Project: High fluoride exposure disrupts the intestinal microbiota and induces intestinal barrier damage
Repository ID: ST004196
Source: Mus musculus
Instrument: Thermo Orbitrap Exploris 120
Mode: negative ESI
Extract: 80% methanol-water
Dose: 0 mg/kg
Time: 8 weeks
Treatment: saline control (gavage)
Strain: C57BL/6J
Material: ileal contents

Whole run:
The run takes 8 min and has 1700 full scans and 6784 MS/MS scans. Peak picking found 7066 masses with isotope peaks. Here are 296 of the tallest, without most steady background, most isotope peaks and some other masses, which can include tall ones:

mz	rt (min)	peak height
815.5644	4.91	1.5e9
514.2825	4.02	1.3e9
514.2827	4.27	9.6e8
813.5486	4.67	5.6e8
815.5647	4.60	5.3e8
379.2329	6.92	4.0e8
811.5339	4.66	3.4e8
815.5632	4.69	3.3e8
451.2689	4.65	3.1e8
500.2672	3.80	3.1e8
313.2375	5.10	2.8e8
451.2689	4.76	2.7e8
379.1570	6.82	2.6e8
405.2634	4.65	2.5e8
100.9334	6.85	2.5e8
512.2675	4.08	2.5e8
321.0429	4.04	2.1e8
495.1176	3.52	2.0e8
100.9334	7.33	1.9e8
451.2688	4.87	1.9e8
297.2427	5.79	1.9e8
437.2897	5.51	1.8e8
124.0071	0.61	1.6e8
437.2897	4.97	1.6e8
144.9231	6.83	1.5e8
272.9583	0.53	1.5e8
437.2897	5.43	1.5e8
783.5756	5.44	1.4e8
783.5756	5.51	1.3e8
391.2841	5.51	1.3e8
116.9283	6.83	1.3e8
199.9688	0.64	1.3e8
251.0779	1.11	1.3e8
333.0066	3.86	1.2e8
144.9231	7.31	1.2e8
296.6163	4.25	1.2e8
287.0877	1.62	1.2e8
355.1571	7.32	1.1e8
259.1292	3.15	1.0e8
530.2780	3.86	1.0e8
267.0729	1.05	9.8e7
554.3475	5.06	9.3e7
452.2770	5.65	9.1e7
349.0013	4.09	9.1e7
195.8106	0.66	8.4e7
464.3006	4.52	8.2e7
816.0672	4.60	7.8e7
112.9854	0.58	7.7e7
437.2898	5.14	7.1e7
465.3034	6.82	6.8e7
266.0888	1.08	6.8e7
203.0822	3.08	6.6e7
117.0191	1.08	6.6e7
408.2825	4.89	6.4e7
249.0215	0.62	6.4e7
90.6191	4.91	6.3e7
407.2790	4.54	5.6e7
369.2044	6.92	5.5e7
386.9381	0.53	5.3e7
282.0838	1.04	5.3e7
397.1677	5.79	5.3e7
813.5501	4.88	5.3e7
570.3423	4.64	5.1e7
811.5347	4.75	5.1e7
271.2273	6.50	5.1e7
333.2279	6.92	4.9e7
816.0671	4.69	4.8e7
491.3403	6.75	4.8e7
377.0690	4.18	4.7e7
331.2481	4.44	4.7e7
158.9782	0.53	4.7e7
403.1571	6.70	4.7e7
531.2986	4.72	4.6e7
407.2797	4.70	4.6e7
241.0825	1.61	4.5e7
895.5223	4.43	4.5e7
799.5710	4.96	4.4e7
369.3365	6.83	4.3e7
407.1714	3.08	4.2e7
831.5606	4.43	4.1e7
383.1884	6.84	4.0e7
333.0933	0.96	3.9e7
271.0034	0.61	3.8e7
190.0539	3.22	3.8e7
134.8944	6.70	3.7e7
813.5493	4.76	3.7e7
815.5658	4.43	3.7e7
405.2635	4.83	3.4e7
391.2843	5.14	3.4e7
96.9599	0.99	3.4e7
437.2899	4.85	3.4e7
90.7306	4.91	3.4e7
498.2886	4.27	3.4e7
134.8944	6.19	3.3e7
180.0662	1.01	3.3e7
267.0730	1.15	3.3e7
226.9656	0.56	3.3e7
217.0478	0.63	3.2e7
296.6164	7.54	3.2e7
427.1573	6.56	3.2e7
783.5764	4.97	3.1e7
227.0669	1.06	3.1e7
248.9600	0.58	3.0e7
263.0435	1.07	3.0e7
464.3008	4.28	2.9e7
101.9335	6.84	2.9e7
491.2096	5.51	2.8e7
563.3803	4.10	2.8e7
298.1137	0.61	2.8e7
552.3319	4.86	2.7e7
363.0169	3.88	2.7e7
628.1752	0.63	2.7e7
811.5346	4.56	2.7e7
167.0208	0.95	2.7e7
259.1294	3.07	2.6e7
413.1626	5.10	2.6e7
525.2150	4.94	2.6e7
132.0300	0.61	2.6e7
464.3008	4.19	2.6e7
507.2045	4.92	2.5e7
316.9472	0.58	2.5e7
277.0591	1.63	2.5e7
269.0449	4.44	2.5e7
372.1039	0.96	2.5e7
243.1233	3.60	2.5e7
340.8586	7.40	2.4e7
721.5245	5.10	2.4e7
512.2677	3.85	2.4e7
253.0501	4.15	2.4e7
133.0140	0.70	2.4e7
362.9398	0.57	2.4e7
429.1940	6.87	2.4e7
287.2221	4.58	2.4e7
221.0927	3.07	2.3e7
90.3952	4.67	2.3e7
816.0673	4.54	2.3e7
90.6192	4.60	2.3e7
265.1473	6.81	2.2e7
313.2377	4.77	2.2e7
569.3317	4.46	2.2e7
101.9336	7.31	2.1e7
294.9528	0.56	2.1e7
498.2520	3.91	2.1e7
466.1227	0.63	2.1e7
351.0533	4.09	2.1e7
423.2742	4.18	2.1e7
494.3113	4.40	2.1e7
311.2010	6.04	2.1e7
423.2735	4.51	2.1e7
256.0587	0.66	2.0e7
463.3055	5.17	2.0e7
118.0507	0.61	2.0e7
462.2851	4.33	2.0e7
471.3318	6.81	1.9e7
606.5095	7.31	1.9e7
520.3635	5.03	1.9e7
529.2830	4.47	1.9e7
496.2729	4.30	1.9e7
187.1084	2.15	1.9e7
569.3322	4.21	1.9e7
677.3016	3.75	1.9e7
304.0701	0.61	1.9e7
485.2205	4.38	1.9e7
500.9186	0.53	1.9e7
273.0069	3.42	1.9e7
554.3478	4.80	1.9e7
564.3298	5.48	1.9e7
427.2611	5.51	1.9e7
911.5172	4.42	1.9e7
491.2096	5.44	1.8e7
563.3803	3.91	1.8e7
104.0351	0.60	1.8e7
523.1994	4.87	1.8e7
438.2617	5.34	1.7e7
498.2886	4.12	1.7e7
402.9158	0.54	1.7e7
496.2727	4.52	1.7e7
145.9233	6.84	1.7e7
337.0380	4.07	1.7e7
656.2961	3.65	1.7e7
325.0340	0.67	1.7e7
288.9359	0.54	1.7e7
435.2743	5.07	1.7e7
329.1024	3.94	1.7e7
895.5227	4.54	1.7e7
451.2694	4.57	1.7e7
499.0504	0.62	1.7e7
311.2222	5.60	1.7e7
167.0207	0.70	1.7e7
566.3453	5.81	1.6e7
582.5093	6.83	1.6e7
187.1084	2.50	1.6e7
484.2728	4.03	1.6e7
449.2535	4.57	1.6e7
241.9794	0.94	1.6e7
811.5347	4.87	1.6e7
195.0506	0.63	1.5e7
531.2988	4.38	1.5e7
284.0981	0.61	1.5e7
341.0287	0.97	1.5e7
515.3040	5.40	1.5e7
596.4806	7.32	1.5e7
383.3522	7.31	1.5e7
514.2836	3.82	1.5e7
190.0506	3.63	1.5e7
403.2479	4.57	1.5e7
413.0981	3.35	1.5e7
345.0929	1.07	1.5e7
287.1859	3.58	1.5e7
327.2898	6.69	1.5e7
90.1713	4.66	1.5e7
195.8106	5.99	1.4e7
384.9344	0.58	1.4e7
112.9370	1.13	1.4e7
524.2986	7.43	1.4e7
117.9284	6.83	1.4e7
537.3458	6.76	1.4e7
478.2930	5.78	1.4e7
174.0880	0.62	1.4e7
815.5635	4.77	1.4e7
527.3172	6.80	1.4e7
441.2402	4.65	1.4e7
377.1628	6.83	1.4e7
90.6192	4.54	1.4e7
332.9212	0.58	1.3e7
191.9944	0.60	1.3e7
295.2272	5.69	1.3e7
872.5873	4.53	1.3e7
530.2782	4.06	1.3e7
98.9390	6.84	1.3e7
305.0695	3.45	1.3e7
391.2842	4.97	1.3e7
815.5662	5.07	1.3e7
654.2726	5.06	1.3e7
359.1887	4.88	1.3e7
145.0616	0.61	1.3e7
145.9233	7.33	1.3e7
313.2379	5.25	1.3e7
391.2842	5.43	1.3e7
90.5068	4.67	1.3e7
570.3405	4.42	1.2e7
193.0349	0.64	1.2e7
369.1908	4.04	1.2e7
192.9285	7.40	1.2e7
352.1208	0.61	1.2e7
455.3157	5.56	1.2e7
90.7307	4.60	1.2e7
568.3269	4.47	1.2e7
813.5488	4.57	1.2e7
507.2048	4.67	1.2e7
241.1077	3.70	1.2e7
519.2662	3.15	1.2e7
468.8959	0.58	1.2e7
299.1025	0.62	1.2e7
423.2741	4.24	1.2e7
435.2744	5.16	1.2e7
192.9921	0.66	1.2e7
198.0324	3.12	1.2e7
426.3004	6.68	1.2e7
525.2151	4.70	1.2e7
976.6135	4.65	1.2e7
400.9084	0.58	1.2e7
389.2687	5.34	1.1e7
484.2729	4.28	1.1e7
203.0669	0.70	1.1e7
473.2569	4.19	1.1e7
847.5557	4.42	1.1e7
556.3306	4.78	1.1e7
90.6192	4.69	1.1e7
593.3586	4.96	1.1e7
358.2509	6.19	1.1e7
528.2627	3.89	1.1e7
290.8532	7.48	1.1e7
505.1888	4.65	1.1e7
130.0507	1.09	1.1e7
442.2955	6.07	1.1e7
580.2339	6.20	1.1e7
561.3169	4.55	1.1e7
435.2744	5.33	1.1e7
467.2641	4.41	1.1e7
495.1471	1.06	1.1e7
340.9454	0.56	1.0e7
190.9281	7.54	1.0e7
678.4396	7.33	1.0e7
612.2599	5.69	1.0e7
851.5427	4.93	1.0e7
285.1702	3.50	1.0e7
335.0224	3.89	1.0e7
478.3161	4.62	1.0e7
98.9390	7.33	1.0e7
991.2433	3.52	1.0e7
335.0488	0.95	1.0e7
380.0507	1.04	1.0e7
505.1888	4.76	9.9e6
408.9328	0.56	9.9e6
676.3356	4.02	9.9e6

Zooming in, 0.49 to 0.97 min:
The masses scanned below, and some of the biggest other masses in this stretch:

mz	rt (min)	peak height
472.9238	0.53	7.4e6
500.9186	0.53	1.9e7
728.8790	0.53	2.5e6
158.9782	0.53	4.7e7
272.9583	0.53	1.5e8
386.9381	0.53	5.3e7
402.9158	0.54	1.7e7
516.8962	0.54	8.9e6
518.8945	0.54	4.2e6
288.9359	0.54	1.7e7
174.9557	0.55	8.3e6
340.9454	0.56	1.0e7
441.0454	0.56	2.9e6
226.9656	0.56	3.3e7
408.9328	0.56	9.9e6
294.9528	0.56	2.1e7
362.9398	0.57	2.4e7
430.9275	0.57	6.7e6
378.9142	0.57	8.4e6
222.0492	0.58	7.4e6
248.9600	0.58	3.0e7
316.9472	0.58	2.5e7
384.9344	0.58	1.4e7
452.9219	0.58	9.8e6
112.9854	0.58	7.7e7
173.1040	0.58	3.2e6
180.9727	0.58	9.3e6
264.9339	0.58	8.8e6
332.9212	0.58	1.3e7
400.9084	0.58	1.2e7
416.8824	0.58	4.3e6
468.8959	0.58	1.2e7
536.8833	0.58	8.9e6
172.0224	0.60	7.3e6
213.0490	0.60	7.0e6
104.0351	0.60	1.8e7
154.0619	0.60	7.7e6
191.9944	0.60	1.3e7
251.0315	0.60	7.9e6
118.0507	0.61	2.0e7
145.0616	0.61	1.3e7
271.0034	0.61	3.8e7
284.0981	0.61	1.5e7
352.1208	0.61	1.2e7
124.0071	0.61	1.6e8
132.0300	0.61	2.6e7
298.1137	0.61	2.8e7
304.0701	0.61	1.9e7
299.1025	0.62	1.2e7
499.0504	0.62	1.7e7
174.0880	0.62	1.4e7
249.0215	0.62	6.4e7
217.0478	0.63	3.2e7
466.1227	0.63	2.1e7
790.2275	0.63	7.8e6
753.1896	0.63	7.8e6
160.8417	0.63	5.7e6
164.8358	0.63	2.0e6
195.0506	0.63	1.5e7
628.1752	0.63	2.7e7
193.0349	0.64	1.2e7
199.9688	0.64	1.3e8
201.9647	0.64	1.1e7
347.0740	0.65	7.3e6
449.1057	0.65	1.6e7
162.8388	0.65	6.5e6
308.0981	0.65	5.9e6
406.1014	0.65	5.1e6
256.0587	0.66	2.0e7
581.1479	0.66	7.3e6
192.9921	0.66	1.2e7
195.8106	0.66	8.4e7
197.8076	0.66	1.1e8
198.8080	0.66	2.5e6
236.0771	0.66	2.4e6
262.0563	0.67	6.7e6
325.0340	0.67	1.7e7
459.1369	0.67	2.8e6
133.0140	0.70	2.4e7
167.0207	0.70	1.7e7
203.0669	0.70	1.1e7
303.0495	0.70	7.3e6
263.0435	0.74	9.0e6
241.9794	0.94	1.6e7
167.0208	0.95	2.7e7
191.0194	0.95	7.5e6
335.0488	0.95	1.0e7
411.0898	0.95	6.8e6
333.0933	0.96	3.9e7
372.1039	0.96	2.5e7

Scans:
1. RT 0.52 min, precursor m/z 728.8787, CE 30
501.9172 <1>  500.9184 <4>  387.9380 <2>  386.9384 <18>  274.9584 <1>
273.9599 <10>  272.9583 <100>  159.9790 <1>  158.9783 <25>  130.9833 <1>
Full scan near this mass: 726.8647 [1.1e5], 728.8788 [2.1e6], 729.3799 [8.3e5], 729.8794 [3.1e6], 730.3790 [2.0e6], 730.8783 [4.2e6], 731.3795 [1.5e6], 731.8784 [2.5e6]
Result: No formula scored well. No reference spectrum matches.

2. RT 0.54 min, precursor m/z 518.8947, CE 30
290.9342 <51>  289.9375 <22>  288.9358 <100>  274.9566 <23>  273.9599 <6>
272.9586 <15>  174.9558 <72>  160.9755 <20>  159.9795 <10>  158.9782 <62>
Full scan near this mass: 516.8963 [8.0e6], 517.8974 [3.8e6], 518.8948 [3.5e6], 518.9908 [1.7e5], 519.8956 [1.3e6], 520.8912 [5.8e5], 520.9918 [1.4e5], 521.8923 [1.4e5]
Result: Reads as inorganic or metal-containing ion. Confidence 0.80.

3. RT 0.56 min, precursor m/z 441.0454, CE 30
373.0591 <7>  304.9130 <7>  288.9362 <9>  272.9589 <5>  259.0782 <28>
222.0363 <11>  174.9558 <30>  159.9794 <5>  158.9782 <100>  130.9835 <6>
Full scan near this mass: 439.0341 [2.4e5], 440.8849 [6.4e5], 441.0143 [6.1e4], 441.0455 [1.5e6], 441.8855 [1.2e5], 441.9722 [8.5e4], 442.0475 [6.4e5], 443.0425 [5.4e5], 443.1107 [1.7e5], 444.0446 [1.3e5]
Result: Reads as inorganic or metal-containing ion. Confidence 0.80.

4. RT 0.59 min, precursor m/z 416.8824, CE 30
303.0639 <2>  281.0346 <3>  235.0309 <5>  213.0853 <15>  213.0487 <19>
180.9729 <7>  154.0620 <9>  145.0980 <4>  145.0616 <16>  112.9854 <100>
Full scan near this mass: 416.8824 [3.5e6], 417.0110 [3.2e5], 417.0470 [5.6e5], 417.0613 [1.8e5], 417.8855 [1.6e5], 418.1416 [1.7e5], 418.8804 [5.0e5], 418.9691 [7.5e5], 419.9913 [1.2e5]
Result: Reads as inorganic or metal-containing ion. Confidence 0.80.

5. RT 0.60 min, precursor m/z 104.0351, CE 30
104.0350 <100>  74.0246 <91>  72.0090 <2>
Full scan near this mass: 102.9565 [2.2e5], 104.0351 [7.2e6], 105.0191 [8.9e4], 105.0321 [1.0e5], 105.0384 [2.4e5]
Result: [M-H]- of C3H7NO3: SERINE, NC(CO)C(=O)O. Confidence 0.91. Class: Carboxylic acids and derivatives.
Peak assignments:
m/z 104.0350 C3H6NO3- precursor
m/z 74.0246 C2H4NO2- glycinate
Possible structures for C3H7NO3 [M-H]- (probability):
0.91 SERINE, NC(CO)C(=O)O
0.09 something else

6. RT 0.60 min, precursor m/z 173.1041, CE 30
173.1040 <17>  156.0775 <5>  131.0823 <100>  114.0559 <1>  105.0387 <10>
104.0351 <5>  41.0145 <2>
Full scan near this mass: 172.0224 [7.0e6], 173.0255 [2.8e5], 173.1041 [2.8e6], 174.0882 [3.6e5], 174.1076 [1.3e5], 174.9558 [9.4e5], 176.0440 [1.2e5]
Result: Ion formula C6H13N4O2-; adduct and structure open. Confidence 1.00.
Peak assignments:
m/z 173.1040 C6H13N4O2- precursor
m/z 156.0775 C6H10N3O2-
m/z 131.0823 C5H11N2O2-

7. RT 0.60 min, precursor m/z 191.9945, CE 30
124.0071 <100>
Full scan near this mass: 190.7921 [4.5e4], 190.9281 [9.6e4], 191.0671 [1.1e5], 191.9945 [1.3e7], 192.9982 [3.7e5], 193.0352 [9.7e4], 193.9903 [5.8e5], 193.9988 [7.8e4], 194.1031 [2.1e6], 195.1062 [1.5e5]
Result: [M-H+HCOONa]- of C2H7NO3S: Taurine, NCCS(=O)(=O)O. Another ion of the same compound would help confirm this. Confidence 0.90.
Peak assignments:
m/z 124.0071 C2H6NO3S- taurine

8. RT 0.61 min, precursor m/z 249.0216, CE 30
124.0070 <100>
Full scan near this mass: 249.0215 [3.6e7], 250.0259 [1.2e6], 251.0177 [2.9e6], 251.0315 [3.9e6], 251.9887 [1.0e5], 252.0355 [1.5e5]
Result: Elutes with scan 7, and together they fit one molecule, C2H7NO3S, as [M-H+HCOONa]- there and [2M-H]- here. So this ion is probably C4H13N2O6S2-.
Peak assignments:
m/z 124.0070 C2H6NO3S-

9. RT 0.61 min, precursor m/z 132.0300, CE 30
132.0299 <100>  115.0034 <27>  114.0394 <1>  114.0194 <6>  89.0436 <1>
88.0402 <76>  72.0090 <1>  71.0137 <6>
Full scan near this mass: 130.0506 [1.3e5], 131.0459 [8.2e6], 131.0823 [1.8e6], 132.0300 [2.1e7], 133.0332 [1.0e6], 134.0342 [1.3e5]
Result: [M-H]- of C4H7NO4: Aspartic acid, NC(CC(=O)O)C(=O)O. Confidence 0.97.
Peak assignments:
m/z 132.0299 C4H6NO4- precursor
m/z 115.0034 C4H3O4-
m/z 114.0194 C4H4NO3-
m/z 88.0402 C3H6NO2-
m/z 71.0137 C3H3O2-
Possible structures for C4H7NO4 [M-H]- (probability):
0.97 Aspartic acid, NC(CC(=O)O)C(=O)O
0.03 something else

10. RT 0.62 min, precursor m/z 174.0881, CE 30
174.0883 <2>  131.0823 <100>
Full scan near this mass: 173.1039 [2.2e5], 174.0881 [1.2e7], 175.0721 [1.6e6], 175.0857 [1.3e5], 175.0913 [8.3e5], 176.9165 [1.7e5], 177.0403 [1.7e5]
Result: Likely formula C6H13N3O3 ([M-H]-, ion C6H12N3O3-). Confidence 0.92. Class: Carboxylic acids and derivatives. A better scan would help confirm this.
Peak assignments:
m/z 174.0883 C6H12N3O3- precursor
m/z 131.0823 C5H11N2O2-
Possible structures for C6H13N3O3 [M-H]- (probability):
0.32 Citrulline, NC(=O)NCCCC(N)C(=O)O
0.04 5-amino-2-(carbamoylamino)pentanoic acid, NCCCC(NC(N)=O)C(=O)O
0.64 something else

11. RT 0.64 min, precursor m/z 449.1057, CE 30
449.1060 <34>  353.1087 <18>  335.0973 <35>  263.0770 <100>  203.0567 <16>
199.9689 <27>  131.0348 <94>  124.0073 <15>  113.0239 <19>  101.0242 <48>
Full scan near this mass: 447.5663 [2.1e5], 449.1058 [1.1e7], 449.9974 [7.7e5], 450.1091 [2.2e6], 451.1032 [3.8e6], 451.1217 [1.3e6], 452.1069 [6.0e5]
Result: No formula scored well. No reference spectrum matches.

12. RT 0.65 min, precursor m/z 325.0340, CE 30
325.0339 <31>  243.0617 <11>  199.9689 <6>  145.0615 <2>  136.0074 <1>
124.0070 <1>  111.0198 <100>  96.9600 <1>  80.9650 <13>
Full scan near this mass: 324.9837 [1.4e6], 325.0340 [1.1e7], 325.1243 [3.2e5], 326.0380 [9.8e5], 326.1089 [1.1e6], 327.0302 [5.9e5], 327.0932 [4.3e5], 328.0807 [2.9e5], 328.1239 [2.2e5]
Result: C9H13N2O9S- fits the precursor's mass; [M-H]- of C9H14N2O9S. Structure not assigned.
Peak assignments:
m/z 325.0339 C9H13N2O9S- precursor
m/z 243.0617 C9H11N2O6-
m/z 111.0198 C4H3N2O2-
m/z 80.9650 HO3S-

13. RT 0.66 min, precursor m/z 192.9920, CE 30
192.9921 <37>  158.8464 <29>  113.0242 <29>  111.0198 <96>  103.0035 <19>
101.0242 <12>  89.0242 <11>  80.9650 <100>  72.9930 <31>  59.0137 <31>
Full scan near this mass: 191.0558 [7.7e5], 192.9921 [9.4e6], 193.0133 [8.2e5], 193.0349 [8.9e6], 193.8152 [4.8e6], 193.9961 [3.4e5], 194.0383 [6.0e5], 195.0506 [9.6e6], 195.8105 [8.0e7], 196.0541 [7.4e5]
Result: Ion formula C4H5N2O5S-; adduct and structure open. Confidence 1.00.
Peak assignments:
m/z 192.9921 C4H5N2O5S- precursor
m/z 111.0198 C4H3N2O2-
m/z 103.0035 C3H3O4-
m/z 101.0242 C4H5O3-
m/z 89.0242 C3H5O3-
m/z 80.9650 HO3S-
m/z 72.9930 C2HO3-
m/z 59.0137 C2H3O2-

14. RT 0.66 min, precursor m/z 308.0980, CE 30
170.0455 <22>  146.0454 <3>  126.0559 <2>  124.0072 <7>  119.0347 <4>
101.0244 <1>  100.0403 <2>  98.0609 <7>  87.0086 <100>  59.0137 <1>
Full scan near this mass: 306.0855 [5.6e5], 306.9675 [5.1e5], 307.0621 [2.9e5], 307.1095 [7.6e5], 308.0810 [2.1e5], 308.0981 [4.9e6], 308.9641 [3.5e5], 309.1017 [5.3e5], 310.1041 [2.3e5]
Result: N-acetylneuraminate, C11H19NO9, [M-H]-, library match (level 2). SMILES CC(O)=NC1C(O)CC(O)(C(=O)O)OC1C(O)C(O)CO Alternative with the same formula: Aceneuramic acid (CC(=O)NC(C(O)CC(=O)C(=O)O)C(O)C(O)C(O)CO).
Peak assignments:
m/z 170.0455 C7H8NO4-
m/z 126.0559 C6H8NO2-
m/z 119.0347 C4H7O4-
m/z 101.0244 C4H5O3-
m/z 100.0403 C4H6NO2-
m/z 98.0609 C5H8NO-
m/z 87.0086 C3H3O3-
m/z 59.0137 C2H3O2-

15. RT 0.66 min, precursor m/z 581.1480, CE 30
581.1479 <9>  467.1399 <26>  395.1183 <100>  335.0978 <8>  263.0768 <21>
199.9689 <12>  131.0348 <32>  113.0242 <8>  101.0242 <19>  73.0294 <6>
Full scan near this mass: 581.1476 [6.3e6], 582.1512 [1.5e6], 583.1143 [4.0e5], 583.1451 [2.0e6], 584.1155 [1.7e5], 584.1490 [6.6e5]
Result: No formula scored well. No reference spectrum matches.

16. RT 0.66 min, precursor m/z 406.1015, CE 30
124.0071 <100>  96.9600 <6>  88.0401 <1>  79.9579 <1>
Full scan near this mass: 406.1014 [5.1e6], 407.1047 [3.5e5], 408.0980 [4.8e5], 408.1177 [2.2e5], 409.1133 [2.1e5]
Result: Ion formula probably C12H24NO12S-. Confidence 0.54.
Peak assignments:
m/z 124.0071 C2H6NO3S-
m/z 96.9600 HO4S-
Possible structures for C12H25NO12S [M-H]- (probability):
0.37 O=S(=O)(O)OC(C(O)CN1CC(O)C(O)C1CO)C(O)C(O)C(O)CO
0.63 something else

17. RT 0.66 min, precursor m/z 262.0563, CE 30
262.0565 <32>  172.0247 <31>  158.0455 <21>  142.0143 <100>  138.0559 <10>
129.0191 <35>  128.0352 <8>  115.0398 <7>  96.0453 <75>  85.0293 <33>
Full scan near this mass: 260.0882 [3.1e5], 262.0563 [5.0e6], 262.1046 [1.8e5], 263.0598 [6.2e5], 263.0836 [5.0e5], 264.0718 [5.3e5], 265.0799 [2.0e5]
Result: Likely formula C9H13NO8 ([M-H]-, ion C9H12NO8-). Confidence 0.94.
Peak assignments:
m/z 262.0565 C9H12NO8- precursor
m/z 172.0247 C6H6NO5-
m/z 158.0455 C6H8NO4-
m/z 142.0143 C5H4NO4-
m/z 138.0559 C7H8NO2-
m/z 129.0191 C5H5O4-
m/z 128.0352 C5H6NO3-
m/z 115.0398 C5H7O3-
m/z 96.0453 C5H6NO-
m/z 85.0293 C4H5O2-
Possible structures for C9H13NO8 [M-H]- (probability):
0.27 Ascorbalamic acid, O=C(O)C1CC(O)(C2(O)OCC(O)C2O)C(=O)N1
0.05 O=C1NC(=O)C(C2OC(CO)C(O)C(O)C2O)O1
0.68 something else

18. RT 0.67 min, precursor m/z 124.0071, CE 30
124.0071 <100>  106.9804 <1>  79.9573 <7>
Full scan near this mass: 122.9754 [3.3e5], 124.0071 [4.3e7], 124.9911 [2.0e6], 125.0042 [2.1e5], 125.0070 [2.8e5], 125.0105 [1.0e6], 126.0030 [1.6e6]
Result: Elutes with scan 7, and together they fit one molecule, C2H7NO3S, as [M-H+HCOONa]- there and [M-H]- here. [M-H]- of C2H7NO3S: Taurine, NCCS(=O)(=O)O. Confidence 0.97.
Peak assignments:
m/z 124.0071 C2H6NO3S- precursor
m/z 106.9804 C2H3O3S-
Possible structures for C2H7NO3S [M-H]- (probability):
0.97 Taurine, NCCS(=O)(=O)O
0.03 something else

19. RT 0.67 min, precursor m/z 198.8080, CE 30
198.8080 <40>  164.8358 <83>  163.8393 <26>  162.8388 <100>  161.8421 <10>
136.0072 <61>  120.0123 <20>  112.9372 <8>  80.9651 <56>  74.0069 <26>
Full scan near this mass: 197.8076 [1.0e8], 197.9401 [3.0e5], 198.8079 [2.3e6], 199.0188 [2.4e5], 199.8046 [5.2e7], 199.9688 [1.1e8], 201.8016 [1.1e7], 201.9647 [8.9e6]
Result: Reads as inorganic or metal-containing ion. Confidence 0.80.

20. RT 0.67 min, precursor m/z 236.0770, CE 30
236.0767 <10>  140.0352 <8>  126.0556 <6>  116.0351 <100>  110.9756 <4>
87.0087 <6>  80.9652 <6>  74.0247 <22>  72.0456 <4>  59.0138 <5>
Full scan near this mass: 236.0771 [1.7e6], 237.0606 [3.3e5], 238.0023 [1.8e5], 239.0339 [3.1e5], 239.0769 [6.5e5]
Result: Likely formula C8H15NO7 ([M-H]-, ion C8H14NO7-). Confidence 0.97.
Peak assignments:
m/z 236.0767 C8H14NO7- precursor
m/z 140.0352 C6H6NO3-
m/z 126.0556 C6H8NO2-
m/z 116.0351 C4H6NO3-
m/z 87.0087 C3H3O3-
m/z 74.0247 C2H4NO2-
m/z 59.0138 C2H3O2-
Possible structures for C8H15NO7 [M-H]- (probability):
0.37 N-acetyl-glucosaminic acid, CC(=O)NC(C(=O)O)C(O)C(O)C(O)CO
0.07 NC(C(=O)O)C1OC(CO)C(O)C(O)C1O
0.07 O=C(O)CNC1OC(CO)C(O)C(O)C1O
0.49 something else

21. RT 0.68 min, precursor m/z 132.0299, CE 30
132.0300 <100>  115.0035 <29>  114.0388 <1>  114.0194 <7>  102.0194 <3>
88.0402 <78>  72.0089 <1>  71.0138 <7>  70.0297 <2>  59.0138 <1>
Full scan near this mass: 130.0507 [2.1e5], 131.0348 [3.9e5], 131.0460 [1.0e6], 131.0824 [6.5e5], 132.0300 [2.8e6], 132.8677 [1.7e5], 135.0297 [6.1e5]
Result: [M-H]- of C4H7NO4: Aspartic acid, NC(CC(=O)O)C(=O)O. Confidence 0.97.
Peak assignments:
m/z 132.0300 C4H6NO4- precursor
m/z 115.0035 C4H3O4-
m/z 114.0194 C4H4NO3-
m/z 88.0402 C3H6NO2-
m/z 71.0138 C3H3O2-
Possible structures for C4H7NO4 [M-H]- (probability):
0.97 Aspartic acid, NC(CC(=O)O)C(=O)O
0.03 something else

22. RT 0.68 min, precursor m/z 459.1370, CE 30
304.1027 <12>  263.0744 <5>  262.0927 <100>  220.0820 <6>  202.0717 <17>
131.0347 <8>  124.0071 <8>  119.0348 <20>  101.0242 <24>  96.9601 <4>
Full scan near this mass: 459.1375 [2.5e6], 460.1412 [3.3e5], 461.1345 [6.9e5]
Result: Ranked ion formulas (unconfirmed): C18H27N4O6S2- 0.40. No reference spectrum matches.

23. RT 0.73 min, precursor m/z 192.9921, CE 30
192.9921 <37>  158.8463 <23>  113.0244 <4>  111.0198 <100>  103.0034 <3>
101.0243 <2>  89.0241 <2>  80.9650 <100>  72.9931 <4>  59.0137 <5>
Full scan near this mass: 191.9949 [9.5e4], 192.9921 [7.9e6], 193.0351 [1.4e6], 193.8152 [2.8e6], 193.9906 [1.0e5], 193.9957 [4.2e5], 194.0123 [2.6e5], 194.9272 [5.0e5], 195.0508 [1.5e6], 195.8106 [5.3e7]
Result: Ion formula C4H5N2O5S-; adduct and structure open. Confidence 1.00.
Peak assignments:
m/z 192.9921 C4H5N2O5S- precursor
m/z 111.0198 C4H3N2O2-
m/z 80.9650 HO3S-
m/z 59.0137 C2H3O2-

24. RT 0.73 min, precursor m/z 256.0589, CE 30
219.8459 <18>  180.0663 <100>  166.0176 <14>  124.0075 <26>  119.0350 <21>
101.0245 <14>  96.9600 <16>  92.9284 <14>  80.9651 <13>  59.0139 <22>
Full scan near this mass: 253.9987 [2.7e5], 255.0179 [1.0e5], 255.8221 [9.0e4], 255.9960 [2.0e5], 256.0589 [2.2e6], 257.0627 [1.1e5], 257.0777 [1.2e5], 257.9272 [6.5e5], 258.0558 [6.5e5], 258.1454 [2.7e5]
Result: Ion formula C8H15ClNO6-; adduct and structure open. A better scan would help confirm this. Much of the strong signal is not assigned to this ion.

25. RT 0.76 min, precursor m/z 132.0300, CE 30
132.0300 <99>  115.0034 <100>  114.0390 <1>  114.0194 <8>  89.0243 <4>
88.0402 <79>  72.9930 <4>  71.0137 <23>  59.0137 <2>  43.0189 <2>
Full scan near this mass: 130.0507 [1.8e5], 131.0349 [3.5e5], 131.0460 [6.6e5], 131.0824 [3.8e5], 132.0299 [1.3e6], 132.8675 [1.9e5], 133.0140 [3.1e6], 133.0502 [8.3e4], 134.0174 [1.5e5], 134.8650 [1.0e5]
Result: Ion formula C4H6NO4-; adduct and structure open. Confidence 1.00.
Peak assignments:
m/z 132.0300 C4H6NO4- precursor
m/z 115.0034 C4H3O4-
m/z 114.0194 C4H4NO3-
m/z 89.0243 C3H5O3-
m/z 88.0402 C3H6NO2-
m/z 72.9930 C2HO3-
m/z 71.0137 C3H3O2-

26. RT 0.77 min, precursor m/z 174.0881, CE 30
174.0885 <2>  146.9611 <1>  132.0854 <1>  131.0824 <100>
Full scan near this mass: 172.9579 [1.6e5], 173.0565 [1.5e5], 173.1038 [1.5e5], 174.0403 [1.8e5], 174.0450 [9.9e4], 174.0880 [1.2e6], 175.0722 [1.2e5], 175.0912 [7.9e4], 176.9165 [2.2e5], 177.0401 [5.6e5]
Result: Likely Citrulline, NC(=O)NCCCC(N)C(=O)O (C6H13N3O3, [M-H]-). Confidence 0.80.
Peak assignments:
m/z 174.0885 C6H12N3O3- precursor
m/z 131.0824 C5H11N2O2-
Possible structures for C6H13N3O3 [M-H]- (probability):
0.80 Citrulline, NC(=O)NCCCC(N)C(=O)O
0.20 something else

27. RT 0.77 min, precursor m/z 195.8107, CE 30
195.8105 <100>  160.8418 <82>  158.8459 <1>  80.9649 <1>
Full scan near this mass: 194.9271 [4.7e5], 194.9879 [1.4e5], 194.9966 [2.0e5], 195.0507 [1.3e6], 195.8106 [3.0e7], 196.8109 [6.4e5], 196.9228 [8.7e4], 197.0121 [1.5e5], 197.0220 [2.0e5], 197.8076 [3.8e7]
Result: Reads as inorganic or metal-containing ion. A better scan would help confirm this. Confidence 0.69.

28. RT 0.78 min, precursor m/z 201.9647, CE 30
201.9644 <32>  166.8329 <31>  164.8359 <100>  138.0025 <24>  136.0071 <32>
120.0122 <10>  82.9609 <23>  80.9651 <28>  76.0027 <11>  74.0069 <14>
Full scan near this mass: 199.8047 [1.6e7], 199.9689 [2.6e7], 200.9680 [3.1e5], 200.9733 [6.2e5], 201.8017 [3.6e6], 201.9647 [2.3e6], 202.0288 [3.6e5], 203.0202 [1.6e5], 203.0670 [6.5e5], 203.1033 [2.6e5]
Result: Ion formula probably C3H5FNO4S2-. The spectrum may be mixed.

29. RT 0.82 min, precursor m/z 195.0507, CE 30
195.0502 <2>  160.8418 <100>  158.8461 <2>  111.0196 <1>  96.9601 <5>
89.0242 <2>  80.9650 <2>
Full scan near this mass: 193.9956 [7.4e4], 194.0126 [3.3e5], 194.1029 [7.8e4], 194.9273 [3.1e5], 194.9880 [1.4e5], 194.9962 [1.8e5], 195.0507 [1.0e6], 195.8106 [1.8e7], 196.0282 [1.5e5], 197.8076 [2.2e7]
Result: Ion formula probably C6H11O7-. Much of the strong signal is not assigned to this ion. The spectrum may be mixed.

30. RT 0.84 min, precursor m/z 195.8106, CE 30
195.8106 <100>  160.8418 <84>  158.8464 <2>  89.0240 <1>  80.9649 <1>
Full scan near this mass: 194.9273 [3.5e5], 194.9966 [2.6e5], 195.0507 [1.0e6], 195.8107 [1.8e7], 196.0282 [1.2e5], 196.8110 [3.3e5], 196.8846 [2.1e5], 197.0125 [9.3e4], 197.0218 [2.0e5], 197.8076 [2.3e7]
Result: Reads as inorganic or metal-containing ion. Confidence 0.80.

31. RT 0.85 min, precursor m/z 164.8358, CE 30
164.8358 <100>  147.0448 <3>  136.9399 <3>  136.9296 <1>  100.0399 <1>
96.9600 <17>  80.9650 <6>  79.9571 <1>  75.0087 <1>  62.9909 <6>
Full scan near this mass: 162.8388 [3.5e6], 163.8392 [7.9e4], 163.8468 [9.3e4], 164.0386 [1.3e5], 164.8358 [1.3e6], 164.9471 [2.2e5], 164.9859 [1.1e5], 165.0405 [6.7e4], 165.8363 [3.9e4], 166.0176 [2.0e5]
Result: No formula scored well. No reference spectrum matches.

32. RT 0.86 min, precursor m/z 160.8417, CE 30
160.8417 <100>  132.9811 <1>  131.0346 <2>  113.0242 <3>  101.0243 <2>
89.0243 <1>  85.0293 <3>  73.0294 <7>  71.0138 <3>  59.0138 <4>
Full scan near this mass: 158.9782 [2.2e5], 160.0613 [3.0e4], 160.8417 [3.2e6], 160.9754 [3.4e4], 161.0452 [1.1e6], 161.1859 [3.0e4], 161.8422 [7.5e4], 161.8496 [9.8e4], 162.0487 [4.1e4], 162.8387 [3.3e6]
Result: No formula scored well. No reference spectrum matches.

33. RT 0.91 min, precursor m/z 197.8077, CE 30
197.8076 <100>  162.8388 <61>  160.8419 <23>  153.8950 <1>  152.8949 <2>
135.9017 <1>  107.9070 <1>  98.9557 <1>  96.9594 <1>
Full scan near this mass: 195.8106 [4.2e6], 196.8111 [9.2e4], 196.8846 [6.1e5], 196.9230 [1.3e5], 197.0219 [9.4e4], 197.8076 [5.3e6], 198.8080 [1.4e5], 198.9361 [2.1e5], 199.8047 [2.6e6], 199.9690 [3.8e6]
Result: Reads as inorganic or metal-containing ion. Confidence 0.80.

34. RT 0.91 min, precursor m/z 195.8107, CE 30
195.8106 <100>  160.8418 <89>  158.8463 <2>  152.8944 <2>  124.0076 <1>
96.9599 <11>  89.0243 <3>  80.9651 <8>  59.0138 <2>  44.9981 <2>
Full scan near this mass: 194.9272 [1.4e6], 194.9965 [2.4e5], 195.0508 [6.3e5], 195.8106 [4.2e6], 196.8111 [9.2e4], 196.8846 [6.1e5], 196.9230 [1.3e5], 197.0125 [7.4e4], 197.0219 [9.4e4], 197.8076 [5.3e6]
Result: Reads as inorganic or metal-containing ion. A better scan would help confirm this. Confidence 0.69.

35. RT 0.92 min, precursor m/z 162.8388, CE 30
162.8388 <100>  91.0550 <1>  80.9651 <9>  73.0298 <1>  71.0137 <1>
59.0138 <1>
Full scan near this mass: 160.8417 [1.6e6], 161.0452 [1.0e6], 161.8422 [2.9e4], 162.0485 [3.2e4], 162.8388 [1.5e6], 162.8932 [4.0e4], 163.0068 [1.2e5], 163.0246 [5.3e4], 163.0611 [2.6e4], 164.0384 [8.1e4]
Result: No formula scored well. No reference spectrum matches.

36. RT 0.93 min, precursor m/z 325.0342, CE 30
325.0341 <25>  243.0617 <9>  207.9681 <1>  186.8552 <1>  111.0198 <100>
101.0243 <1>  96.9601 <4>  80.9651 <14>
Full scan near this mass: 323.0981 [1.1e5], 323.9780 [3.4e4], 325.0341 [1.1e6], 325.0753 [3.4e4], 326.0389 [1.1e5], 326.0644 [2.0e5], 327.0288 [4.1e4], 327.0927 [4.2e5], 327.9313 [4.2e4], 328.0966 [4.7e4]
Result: Ranked ion formulas (unconfirmed): C9H13N2O9S- 0.88. Top candidate: [M-H]- of C9H14N2O9S. Under C9H13N2O9S-: fragments: 243.0617 C9H11N2O6-, 111.0198 C4H3N2O2-, 80.9651 HO3S-. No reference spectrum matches.

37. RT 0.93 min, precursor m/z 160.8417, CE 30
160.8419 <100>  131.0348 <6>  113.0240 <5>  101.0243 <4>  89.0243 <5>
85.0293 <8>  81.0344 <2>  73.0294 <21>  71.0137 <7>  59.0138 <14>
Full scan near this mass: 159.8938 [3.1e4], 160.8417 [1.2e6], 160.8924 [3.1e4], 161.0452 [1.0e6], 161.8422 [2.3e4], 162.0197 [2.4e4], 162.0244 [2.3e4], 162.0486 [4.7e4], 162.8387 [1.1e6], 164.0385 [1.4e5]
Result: No formula scored well. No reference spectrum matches.

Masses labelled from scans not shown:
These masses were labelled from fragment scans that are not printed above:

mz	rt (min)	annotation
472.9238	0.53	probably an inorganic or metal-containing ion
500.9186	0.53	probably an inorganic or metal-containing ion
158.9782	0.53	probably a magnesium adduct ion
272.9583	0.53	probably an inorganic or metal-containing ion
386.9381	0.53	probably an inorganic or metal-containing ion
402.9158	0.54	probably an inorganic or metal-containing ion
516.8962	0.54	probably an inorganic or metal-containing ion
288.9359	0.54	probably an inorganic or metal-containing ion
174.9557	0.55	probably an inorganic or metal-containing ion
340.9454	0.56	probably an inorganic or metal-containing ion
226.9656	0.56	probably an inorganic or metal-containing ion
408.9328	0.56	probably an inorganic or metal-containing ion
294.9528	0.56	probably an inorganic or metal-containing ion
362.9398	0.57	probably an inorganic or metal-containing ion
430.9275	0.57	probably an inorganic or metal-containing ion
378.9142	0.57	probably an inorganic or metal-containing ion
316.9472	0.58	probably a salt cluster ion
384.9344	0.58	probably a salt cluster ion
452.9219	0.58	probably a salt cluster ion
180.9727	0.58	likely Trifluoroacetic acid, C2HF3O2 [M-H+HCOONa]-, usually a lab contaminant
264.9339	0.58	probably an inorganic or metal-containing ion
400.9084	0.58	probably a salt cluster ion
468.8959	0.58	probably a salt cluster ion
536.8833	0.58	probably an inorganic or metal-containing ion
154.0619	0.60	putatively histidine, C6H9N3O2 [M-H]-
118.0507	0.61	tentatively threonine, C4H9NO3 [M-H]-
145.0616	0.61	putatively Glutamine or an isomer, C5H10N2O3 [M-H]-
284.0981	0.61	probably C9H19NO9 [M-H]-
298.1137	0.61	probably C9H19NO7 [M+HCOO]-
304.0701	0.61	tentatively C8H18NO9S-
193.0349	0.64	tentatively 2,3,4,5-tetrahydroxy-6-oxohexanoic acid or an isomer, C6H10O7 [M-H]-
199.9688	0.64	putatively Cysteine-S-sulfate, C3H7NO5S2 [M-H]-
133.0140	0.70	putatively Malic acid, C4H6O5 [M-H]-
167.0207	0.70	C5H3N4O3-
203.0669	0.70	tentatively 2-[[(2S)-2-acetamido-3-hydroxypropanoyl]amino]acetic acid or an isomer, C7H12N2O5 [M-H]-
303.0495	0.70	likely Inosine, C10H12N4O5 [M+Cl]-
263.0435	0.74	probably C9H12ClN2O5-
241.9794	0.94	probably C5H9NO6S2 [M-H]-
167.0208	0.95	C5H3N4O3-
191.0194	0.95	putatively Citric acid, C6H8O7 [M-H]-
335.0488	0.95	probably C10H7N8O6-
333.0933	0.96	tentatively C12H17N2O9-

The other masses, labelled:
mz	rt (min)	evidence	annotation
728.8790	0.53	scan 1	unlabelled
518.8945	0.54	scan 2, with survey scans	probably an isotope peak of 516.8962
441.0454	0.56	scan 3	probably an inorganic or metal-containing ion
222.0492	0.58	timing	probably [M-H+HCOONa]- of the molecule that gives 154.0619 (putatively histidine)
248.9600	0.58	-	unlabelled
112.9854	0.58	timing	probably [M-H]- of the molecule that gives 180.9727 (likely Trifluoroacetic acid), usually a lab contaminant
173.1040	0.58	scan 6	C6H13N4O2-
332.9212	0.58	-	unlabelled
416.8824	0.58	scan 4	probably an inorganic or metal-containing ion
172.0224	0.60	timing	probably [M-H+HCOONa]- of the molecule that gives 104.0351 (SERINE)
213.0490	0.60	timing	probably [M-H+HCOONa]- of the molecule that gives 145.0616 (putatively Glutamine or an isomer)
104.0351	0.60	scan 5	SERINE, C3H7NO3 [M-H]-
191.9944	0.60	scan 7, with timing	probably [M-H+HCOONa]- of the molecule that gives 124.0071 (Taurine)
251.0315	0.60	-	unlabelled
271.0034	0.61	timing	probably [2M+Na-2H]- of the molecule that gives 124.0071 (Taurine)
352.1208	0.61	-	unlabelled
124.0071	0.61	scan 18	Taurine, C2H7NO3S [M-H]-
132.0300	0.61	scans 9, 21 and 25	Aspartic acid, C4H7NO4 [M-H]-
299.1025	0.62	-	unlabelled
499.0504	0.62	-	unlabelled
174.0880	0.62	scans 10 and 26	likely Citrulline, C6H13N3O3 [M-H]-
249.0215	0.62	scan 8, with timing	probably [2M-H]- of the molecule that gives 124.0071 (Taurine)
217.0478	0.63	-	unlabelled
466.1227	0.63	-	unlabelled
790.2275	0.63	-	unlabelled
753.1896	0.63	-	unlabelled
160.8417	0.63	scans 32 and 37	unlabelled
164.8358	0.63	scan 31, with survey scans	probably an isotope peak of 162.8388
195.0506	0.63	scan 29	tentatively C6H11O7- (the spectrum may be mixed)
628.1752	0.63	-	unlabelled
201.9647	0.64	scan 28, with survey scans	probably an isotope peak of 199.9688, and not the ion that its scan alone suggests
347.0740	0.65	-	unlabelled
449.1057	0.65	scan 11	unlabelled
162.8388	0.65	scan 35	unlabelled
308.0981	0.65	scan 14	putatively N-acetylneuraminate or an isomer, C11H19NO9 [M-H]-
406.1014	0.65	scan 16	tentatively C12H24NO12S-
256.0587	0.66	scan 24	probably C8H15ClNO6- (the spectrum may be mixed)
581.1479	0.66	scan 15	unlabelled
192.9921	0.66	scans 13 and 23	C4H5N2O5S-
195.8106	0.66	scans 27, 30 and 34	probably an inorganic or metal-containing ion
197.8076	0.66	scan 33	probably an inorganic or metal-containing ion
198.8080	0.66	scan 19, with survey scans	probably an isotope peak of 195.8106
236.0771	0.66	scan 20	probably C8H15NO7 [M-H]-
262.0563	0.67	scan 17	probably C9H13NO8 [M-H]-
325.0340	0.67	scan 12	probably C9H14N2O9S [M-H]-
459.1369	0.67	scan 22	unlabelled
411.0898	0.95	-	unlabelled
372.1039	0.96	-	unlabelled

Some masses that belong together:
- At 0.58 min, 2 masses probably come from one molecule, likely Trifluoroacetic acid (C2HF3O2), usually a lab contaminant: 180.9727 [M-H+HCOONa]- and 112.9854 [M-H]-.
- At 0.60 min, 2 masses probably come from one molecule, SERINE (C3H7NO3): 104.0351 [M-H]- and 172.0224 [M-H+HCOONa]-.
- At 0.60 min, 2 masses probably come from one molecule, putatively histidine (C6H9N3O2): 154.0619 [M-H]- and 222.0492 [M-H+HCOONa]-.
- At 0.61 min, 2 masses probably come from one molecule, putatively Glutamine or an isomer (C5H10N2O3): 145.0616 [M-H]- and 213.0490 [M-H+HCOONa]-.
- At 0.61 min, 4 masses probably come from one molecule, Taurine (C2H7NO3S): 124.0071 [M-H]-, 191.9944 [M-H+HCOONa]-, 249.0215 [2M-H]- and 271.0034 [2M+Na-2H]-.